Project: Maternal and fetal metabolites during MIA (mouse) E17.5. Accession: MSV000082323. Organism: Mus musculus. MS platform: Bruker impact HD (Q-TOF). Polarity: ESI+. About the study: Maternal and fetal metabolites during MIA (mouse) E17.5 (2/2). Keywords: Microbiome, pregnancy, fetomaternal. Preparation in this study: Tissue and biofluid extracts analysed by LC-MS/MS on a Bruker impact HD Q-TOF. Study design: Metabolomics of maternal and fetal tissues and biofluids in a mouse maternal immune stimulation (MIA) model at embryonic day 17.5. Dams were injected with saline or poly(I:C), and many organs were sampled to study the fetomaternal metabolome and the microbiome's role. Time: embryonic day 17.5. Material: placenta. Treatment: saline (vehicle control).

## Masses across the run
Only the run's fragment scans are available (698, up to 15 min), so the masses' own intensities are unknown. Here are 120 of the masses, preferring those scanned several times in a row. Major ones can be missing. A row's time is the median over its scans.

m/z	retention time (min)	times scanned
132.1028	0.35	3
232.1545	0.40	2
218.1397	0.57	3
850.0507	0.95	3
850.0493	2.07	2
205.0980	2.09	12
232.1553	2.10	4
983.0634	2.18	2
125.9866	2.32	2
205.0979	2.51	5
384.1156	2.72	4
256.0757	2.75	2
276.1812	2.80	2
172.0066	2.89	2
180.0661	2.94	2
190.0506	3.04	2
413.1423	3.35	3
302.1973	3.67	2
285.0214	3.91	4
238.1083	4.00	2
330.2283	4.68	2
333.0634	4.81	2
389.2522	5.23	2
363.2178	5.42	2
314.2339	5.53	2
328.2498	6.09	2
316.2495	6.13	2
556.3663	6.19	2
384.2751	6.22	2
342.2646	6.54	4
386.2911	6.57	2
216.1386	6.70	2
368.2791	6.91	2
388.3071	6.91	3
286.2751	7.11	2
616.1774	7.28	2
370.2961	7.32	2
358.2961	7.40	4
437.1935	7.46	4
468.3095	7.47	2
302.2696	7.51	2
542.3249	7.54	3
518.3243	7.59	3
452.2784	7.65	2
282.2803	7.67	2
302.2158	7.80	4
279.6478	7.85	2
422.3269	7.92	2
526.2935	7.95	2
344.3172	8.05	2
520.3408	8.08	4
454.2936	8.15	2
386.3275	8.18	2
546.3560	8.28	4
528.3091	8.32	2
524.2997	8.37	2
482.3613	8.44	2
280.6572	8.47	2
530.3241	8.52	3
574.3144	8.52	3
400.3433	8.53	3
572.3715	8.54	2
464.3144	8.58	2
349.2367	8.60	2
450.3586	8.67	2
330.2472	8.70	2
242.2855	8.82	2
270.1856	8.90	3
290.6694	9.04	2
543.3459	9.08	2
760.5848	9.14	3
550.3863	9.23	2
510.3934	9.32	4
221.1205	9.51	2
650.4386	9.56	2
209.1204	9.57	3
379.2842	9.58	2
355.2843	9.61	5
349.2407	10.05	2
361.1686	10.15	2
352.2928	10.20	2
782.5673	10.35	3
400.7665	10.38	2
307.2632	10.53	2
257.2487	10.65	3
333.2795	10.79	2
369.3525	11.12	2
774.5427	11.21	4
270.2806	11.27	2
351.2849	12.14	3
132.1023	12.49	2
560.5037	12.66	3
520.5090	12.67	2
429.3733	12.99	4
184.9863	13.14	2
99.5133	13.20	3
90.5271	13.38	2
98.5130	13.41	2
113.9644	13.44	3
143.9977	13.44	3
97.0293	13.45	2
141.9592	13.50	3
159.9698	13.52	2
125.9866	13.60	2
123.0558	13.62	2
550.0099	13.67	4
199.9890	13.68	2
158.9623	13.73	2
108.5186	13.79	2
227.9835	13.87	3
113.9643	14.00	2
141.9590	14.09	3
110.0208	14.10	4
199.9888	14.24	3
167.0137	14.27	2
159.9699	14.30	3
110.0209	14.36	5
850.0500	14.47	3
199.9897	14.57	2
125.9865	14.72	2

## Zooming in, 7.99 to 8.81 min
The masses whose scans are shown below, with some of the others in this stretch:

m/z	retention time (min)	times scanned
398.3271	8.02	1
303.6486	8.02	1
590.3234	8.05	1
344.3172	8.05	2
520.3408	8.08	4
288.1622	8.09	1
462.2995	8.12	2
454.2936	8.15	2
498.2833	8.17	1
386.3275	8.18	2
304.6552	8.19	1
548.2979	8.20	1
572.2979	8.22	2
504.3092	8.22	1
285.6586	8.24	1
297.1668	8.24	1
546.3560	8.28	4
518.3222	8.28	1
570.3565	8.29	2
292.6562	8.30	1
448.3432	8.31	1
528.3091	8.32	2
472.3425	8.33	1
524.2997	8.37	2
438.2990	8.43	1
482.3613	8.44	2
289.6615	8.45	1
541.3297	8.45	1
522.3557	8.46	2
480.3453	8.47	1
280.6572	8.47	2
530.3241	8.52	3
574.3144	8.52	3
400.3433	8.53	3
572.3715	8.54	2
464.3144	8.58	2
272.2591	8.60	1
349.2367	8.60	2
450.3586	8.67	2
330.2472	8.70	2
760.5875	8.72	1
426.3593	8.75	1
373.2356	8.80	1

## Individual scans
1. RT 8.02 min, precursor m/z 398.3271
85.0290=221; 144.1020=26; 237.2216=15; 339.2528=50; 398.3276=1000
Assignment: acylcarnitine; CAR 16:1; C23H43NO4; [M+H]+.
Peaks:
  85.0290 = C4H5O2+
  144.1020 = C7H14NO2+
  237.2216 = C16H29O+ (C7H15NO3 lost)
  339.2528 = C20H35O4+ (C3H9N lost)
  398.3276 = precursor

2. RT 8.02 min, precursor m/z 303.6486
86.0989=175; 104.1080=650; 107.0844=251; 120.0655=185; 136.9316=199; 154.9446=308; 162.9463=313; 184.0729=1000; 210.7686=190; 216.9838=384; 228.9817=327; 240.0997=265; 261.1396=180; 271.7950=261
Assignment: No confident match or formula.

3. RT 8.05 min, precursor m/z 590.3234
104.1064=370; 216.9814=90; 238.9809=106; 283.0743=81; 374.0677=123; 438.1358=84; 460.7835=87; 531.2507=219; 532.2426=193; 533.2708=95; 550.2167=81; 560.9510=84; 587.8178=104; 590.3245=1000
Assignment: Tentatively the lipid LPC 22:6 (C30H50NO7P, [M+Na]+).

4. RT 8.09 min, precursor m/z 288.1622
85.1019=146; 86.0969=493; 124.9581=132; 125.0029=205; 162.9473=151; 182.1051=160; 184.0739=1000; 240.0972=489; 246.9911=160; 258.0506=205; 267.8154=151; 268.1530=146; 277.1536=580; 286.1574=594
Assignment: Small ions: 86.0969 C5H12N+, 85.1019 C6H13+.

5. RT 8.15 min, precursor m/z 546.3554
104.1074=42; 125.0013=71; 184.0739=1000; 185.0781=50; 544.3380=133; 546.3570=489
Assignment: Lipid: LPC 20:3 (C28H52NO7P, [M+H]+). The chain is known only by its carbons and double bonds.
Peaks:
  104.1074 = C5H14NO+
  184.0739 = C5H15NO4P+
  546.3570 = precursor

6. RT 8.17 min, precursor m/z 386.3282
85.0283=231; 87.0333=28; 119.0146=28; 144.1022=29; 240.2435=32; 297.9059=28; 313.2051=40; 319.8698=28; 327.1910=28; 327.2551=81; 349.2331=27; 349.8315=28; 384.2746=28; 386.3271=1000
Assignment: Level 3: CAR 15:0 | C22H43NO4 | [M+H]+. The spectrum gives chain length, not branching or attachment site.
Peaks:
  85.0283 = C4H5O2+
  144.1022 = C7H14NO2+
  327.2551 = C19H35O4+ (C3H9N lost)
  386.3271 = precursor

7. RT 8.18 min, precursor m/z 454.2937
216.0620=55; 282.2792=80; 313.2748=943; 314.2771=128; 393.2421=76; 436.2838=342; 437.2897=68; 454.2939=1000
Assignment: LPE 16:0, C21H44NO7P, [M+H]+; lysophosphatidylethanolamine by its class-specific fragments. Branching and the place of the chain on the backbone are not determined.
Peaks:
  282.2792 = C18H36NO+ (C3H9O6P lost)
  313.2748 = C19H37O3+ (C2H8NO4P lost)
  393.2421 = C19H38O6P+ (C2H7NO lost)
  436.2838 = C21H43NO6P+ (H2O lost)
  454.2939 = precursor

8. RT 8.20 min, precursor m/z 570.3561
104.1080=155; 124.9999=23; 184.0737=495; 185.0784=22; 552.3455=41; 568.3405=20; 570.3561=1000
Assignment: Fragments are those of a lysophosphatidylcholine. Mass fits LPC 22:5, C30H52NO7P, as [M+H]+.
Peaks:
  104.1080 = C5H14NO+
  124.9999 = C2H6O4P+
  184.0737 = C5H15NO4P+
  552.3455 = C30H51NO6P+ (H2O lost)
  570.3561 = precursor

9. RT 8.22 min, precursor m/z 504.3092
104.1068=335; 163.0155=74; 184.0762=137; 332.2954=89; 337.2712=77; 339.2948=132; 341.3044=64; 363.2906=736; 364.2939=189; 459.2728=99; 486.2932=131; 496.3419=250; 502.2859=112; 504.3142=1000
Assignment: Neutral losses: C2H8NO4P to 363.2906. Small ions: 104.1068 C5H14NO+. Possible markers: 104.1068 (choline).

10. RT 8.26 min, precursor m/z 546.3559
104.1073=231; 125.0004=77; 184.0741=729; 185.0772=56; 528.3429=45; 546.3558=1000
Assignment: LPC 20:3, C28H52NO7P, [M+H]+; lysophosphatidylcholine by its class-specific fragments.
Peaks:
  104.1073 = C5H14NO+
  125.0004 = C2H6O4P+
  184.0741 = C5H15NO4P+
  546.3558 = precursor

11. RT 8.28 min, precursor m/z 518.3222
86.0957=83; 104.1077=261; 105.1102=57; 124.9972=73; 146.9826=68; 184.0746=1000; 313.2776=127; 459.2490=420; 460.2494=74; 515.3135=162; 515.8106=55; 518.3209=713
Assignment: Composition C24H50NNaO7P+; not identified further. Estimated probability 1.00. Likely class: Glycerophospholipids.
Peaks:
  104.1077 = C5H14NO+
  146.9826 = C2H5NaO4P+
  313.2776 = C22H35N+•
  459.2490 = C21H41NaO7P+ (C3H9N lost)
  518.3209 = precursor

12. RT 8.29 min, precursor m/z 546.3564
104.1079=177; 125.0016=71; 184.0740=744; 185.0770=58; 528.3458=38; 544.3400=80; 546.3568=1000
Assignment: Ion C28H53NO7P+, likely [M+H]+ of C28H52NO7P; structure open. Estimated probability 1.00. Likely class: Glycerophospholipids.
Peaks:
  104.1079 = C5H14NO+
  184.0740 = C5H15NO4P+
  528.3458 = C28H51NO6P+ (H2O lost)
  546.3568 = precursor

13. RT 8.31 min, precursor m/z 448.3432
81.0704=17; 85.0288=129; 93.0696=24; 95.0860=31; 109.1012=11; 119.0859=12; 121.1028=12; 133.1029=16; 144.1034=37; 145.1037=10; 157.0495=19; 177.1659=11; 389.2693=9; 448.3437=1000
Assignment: CAR 20:4, C27H45NO4, [M+H]+; acylcarnitine by its class-specific fragments. The chain is known only by its carbons and double bonds.
Peaks:
  81.0704 = C6H9+
  85.0288 = C4H5O2+
  93.0696 = C7H9+
  95.0860 = C7H11+
  109.1012 = C8H13+
  119.0859 = C9H11+
  144.1034 = C7H14NO2+
  157.0495 = C7H9O4+
  389.2693 = C24H37O4+ (C3H9N lost)
  448.3437 = precursor

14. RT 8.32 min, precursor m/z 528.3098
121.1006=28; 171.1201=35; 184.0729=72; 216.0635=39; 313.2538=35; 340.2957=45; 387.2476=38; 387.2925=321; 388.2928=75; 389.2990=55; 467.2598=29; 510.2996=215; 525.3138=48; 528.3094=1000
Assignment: Composition C27H47NO7P+; not identified further. Estimated probability 0.95. Likely class: Glycerophospholipids.
Peaks:
  121.1006 = C9H13+
  216.0635 = C5H15NO6P+
  313.2538 = C22H33O+
  387.2925 = C25H39O3+ (C2H8NO4P lost)
  510.2996 = C27H45NO6P+ (H2O lost)
  528.3094 = precursor

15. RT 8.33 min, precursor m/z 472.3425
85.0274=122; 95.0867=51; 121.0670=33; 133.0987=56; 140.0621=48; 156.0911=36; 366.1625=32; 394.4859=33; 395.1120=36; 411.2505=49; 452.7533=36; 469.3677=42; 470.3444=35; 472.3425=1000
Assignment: No confident match or formula.

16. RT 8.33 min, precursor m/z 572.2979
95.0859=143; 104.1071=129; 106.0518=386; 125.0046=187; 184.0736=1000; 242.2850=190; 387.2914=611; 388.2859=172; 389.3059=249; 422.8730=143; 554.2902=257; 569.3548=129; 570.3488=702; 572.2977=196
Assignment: Neutral losses: H2O to 554.2902. Small ions: 104.1071 C5H14NO+, 95.0859 C7H11+.

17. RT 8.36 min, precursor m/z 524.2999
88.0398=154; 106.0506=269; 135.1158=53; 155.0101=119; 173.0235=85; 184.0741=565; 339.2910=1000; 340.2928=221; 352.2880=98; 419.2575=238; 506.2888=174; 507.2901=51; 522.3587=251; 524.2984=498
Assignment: Ion C24H47NO9P+, likely [M+H]+ of C24H46NO9P; structure open. Estimated probability 0.98. Likely class: Glycerophospholipids.
Peaks:
  88.0398 = C3H6NO2+
  106.0506 = C3H8NO3+
  155.0101 = C3H8O5P+
  184.0741 = C5H15NO4P+
  339.2910 = C21H39O3+ (C3H8NO6P lost)
  419.2575 = C21H40O6P+ (C3H7NO3 lost)
  506.2888 = C24H45NO8P+ (H2O lost)
  524.2984 = precursor

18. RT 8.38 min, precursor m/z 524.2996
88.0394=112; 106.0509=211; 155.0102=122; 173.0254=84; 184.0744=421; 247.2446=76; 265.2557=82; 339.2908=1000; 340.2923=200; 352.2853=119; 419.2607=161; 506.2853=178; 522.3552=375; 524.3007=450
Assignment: Ion C24H47NO9P+, likely [M+H]+ of C24H46NO9P; structure open. Estimated probability 0.97. Likely class: Glycerophospholipids.
Peaks:
  88.0394 = C3H6NO2+
  106.0509 = C3H8NO3+
  155.0102 = C3H8O5P+
  184.0744 = C5H15NO4P+
  339.2908 = C21H39O3+ (C3H8NO6P lost)
  352.2853 = C21H38NO3+ (C3H9O6P lost)
  524.3007 = precursor

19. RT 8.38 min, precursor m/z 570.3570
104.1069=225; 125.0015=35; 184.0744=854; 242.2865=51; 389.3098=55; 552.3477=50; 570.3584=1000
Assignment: Fragments are those of a lysophosphatidylcholine. Mass fits LPC 22:5, C30H52NO7P, as [M+H]+.
Peaks:
  104.1069 = C5H14NO+
  184.0744 = C5H15NO4P+
  552.3477 = C30H51NO6P+ (H2O lost)
  570.3584 = precursor

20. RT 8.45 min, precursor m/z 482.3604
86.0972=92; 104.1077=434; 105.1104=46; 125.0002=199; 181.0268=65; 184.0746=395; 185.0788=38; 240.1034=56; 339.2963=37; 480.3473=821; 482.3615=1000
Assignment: Composition C24H53NO6P+; not identified further. Estimated probability 1.00. Likely class: Glycerophospholipids.
Peaks:
  86.0972 = C5H12N+
  104.1077 = C5H14NO+
  125.0002 = C2H6O4P+
  181.0268 = C5H10O5P+
  184.0746 = C5H15NO4P+
  482.3615 = precursor

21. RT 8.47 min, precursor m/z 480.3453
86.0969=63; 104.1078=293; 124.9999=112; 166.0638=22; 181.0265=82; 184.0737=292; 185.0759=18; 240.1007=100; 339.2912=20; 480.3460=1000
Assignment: Ion C24H51NO6P+, likely [M+H]+ of C24H50NO6P; structure open. Estimated probability 0.99. Likely class: Glycerophospholipids.
Peaks:
  86.0969 = C5H12N+
  104.1078 = C5H14NO+
  124.9999 = C2H6O4P+
  166.0638 = C5H13NO3P+
  181.0265 = C5H10O5P+
  184.0737 = C5H15NO4P+
  240.1007 = C8H19NO5P+
  339.2912 = C21H39O3+
  480.3460 = precursor

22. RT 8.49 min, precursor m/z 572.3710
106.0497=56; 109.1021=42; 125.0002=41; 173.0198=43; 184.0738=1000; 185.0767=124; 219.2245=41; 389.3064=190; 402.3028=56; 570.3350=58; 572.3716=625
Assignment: Ion C30H55NO7P+, likely [M+H]+ of C30H54NO7P; structure open. Estimated probability 0.78.
Peaks:
  106.0497 = C3H8NO3+
  109.1021 = C8H13+
  125.0002 = C2H6O4P+
  184.0738 = C5H15NO4P+
  389.3064 = C25H41O3+ (C5H14NO4P lost)
  402.3028 = C25H40NO3+
  572.3716 = precursor

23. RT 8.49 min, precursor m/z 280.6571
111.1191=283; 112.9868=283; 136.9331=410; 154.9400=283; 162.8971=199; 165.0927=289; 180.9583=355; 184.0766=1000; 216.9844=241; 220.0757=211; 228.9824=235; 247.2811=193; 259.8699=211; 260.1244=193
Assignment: Reads as inorganic or metal-containing ion. This scan alone may not settle the call. Estimated probability 0.51.

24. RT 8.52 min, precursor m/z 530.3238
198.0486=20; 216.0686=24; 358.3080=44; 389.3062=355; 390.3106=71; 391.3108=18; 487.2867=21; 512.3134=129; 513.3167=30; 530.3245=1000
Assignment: Lipid LPE 22:4 (C27H48NO7P, [M+H]+); chains and positions are not fixed. Estimated probability 0.93.
Peaks:
  389.3062 = C25H41O3+ (C2H8NO4P lost)
  512.3134 = C27H47NO6P+ (H2O lost)

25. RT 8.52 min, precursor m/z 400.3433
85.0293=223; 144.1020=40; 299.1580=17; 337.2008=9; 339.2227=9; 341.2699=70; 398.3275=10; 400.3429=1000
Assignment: Level 3: CAR 16:0 | C23H45NO4 | [M+H]+. Branching and the place of the chain on the backbone are not determined.
Peaks:
  85.0293 = C4H5O2+
  144.1020 = C7H14NO2+
  341.2699 = C20H37O4+ (C3H9N lost)
  400.3429 = precursor

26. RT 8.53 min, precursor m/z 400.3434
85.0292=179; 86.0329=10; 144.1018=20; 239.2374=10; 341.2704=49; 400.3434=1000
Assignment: Level 3: CAR 16:0 | C23H45NO4 | [M+H]+. Branching and the place of the chain on the backbone are not determined.
Peaks:
  85.0292 = C4H5O2+
  144.1018 = C7H14NO2+
  239.2374 = C16H31O+ (C7H15NO3 lost)
  341.2704 = C20H37O4+ (C3H9N lost)
  400.3434 = precursor

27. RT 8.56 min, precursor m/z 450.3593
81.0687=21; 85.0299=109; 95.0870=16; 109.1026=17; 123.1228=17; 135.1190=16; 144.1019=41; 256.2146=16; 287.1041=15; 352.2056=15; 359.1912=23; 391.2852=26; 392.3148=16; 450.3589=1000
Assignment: [M+H]+ of CAR 20:3, C27H47NO4 (rule-based lipid annotation).
Peaks:
  144.1019 = C7H14NO2+
  391.2852 = C24H39O4+ (C3H9N lost)
  450.3589 = precursor

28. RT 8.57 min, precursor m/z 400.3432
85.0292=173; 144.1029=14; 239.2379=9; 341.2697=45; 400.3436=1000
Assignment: Fragments are those of a acylcarnitine. Mass fits CAR 16:0, C23H45NO4, as [M+H]+.
Peaks:
  85.0292 = C4H5O2+
  144.1029 = C7H14NO2+
  239.2379 = C16H31O+ (C7H15NO3 lost)
  341.2697 = C20H37O4+ (C3H9N lost)
  400.3436 = precursor

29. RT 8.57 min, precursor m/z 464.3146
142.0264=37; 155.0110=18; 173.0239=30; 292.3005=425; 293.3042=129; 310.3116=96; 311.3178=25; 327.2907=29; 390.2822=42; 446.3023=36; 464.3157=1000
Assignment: Ion C23H47NO6P+, likely [M+H]+ of C23H46NO6P; structure open. Estimated probability 0.95. Likely class: Glycerophospholipids.
Structure candidates for C23H46NO6P [M+H]+, most likely first:
  CCCCCC=CCC=CCCCCCCCCNCCOP(=O)(O)OCC(O)CO (in silico) (0.14)
  not listed (0.86)
Peaks:
  142.0264 = C2H9NO4P+
  155.0110 = C3H8O5P+
  292.3005 = C20H38N+ (C3H9O6P lost)
  310.3116 = C20H40NO+ (C3H7O5P lost)
  327.2907 = C20H39O3+ (C3H8NO3P lost)
  446.3023 = C23H45NO5P+ (H2O lost)
  464.3157 = precursor

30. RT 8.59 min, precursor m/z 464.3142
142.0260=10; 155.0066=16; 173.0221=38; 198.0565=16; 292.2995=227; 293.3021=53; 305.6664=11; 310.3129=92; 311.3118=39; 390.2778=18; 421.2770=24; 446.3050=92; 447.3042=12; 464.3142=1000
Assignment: Ion C23H47NO6P+, likely [M+H]+ of C23H46NO6P; structure open. Estimated probability 0.94. Likely class: Glycerophospholipids.
Structure candidates for C23H46NO6P [M+H]+, most likely first:
  CCCCCC=CCC=CCCCCCCCCNCCOP(=O)(O)OCC(O)CO (in silico) (0.14)
  not listed (0.86)
Peaks:
  142.0260 = C2H9NO4P+
  173.0221 = C3H10O6P+
  292.2995 = C20H38N+ (C3H9O6P lost)
  310.3129 = C20H40NO+ (C3H7O5P lost)
  390.2778 = C20H41NO4P+ (C3H6O2 lost)
  446.3050 = C23H45NO5P+ (H2O lost)
  464.3142 = precursor

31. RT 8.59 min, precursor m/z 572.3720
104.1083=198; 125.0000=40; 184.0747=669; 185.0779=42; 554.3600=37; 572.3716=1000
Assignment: Lipid: LPC 22:4 (C30H54NO7P, [M+H]+).
Peaks:
  104.1083 = C5H14NO+
  125.0000 = C2H6O4P+
  184.0747 = C5H15NO4P+
  554.3600 = C30H53NO6P+ (H2O lost)
  572.3716 = precursor

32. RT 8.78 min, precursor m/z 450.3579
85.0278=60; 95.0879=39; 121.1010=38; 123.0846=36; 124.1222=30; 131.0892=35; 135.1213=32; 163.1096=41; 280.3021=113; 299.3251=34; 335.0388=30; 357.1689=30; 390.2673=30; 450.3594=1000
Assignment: Best ion formula, uncertain: C27H48NO4+. This scan alone may not settle the call.

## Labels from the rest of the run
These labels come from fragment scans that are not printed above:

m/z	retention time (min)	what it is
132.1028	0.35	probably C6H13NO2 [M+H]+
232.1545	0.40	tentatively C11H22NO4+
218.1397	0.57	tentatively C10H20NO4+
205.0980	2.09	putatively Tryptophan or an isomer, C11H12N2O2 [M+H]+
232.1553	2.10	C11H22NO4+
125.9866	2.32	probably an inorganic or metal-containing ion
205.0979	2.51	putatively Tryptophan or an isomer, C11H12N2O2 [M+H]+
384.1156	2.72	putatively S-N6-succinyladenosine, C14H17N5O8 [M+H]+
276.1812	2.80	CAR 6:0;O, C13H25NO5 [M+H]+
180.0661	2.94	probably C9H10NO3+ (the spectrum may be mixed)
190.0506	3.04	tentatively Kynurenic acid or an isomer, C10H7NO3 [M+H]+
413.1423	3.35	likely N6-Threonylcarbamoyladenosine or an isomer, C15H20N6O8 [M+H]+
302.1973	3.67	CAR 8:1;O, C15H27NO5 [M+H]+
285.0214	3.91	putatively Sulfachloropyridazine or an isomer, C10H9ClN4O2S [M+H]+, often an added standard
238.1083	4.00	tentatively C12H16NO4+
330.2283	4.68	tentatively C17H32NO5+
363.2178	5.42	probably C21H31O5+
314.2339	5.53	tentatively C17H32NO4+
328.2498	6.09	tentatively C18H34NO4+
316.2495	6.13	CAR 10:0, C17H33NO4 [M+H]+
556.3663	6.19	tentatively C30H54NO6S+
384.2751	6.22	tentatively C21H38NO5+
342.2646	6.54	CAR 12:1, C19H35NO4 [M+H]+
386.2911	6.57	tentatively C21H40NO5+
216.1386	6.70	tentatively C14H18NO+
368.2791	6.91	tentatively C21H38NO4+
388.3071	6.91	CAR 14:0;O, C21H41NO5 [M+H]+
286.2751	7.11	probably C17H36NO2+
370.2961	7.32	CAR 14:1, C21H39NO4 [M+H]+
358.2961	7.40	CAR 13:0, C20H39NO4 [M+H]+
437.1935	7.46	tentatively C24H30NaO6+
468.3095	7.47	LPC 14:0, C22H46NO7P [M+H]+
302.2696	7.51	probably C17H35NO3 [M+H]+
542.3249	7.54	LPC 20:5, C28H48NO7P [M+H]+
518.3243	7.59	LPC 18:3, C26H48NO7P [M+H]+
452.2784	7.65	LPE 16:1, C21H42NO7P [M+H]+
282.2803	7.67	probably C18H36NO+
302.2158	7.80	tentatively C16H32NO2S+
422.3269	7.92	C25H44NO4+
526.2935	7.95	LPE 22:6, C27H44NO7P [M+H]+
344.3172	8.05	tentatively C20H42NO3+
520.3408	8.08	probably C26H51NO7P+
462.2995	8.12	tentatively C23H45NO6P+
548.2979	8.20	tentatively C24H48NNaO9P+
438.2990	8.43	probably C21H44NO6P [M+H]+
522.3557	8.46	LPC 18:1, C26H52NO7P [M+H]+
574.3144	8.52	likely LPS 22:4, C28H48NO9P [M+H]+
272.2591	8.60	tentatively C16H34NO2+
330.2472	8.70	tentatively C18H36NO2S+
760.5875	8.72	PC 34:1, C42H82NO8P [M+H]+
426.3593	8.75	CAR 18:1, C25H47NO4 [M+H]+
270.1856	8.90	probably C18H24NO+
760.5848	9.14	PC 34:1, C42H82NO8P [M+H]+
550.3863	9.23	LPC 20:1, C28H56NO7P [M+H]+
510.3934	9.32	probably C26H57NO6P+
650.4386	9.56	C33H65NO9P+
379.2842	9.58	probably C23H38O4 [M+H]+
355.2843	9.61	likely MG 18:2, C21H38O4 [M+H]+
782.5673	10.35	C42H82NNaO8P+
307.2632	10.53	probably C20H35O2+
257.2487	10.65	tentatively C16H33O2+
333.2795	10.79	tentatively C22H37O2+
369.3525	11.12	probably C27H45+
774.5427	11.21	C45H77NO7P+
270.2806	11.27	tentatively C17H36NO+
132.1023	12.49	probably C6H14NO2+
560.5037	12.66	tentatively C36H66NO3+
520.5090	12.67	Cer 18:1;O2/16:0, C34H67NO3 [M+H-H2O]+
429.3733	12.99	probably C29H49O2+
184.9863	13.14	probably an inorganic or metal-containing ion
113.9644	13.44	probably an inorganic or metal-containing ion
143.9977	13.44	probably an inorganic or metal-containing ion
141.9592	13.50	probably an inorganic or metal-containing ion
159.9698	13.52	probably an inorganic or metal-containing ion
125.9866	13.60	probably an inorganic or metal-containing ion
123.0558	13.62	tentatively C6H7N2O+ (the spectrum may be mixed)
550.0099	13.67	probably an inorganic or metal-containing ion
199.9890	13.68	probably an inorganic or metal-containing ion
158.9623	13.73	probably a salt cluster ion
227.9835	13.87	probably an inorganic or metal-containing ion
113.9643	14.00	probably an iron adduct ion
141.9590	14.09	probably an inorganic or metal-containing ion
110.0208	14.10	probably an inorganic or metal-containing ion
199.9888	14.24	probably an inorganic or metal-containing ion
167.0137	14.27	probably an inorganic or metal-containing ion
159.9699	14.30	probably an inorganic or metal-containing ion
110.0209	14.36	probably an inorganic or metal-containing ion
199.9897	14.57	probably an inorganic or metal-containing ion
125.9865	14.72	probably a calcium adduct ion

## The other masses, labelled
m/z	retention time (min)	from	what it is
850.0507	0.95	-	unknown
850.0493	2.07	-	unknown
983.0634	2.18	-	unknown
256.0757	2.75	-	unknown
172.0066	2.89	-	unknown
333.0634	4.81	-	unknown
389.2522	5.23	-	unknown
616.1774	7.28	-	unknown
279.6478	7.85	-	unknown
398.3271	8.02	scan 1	CAR 16:1, C23H43NO4 [M+H]+
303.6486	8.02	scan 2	unknown
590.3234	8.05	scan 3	tentatively LPC 22:6, C30H50NO7P [M+Na]+
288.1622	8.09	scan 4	unknown
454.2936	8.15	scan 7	LPE 16:0, C21H44NO7P [M+H]+
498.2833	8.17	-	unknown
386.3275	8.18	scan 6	CAR 15:0, C22H43NO4 [M+H]+
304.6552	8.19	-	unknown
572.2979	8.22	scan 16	unknown
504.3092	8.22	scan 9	unknown
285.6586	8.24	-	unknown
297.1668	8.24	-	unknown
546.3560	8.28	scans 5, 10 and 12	LPC 20:3, C28H52NO7P [M+H]+
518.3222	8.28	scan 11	C24H50NNaO7P+
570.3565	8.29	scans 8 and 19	LPC 22:5, C30H52NO7P [M+H]+
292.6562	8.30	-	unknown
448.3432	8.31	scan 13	CAR 20:4, C27H45NO4 [M+H]+
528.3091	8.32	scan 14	C27H47NO7P+
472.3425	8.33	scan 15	unknown
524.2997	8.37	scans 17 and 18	probably C24H46NO9P [M+H]+
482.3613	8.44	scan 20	C24H53NO6P+
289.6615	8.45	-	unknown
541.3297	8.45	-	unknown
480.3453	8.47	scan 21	probably C24H50NO6P [M+H]+
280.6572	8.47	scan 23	probably an inorganic or metal-containing ion
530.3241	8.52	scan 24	LPE 22:4, C27H48NO7P [M+H]+
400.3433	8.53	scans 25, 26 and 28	CAR 16:0, C23H45NO4 [M+H]+
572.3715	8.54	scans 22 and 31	LPC 22:4, C30H54NO7P [M+H]+
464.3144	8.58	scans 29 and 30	probably C23H46NO6P [M+H]+
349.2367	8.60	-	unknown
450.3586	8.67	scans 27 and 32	CAR 20:3, C27H47NO4 [M+H]+
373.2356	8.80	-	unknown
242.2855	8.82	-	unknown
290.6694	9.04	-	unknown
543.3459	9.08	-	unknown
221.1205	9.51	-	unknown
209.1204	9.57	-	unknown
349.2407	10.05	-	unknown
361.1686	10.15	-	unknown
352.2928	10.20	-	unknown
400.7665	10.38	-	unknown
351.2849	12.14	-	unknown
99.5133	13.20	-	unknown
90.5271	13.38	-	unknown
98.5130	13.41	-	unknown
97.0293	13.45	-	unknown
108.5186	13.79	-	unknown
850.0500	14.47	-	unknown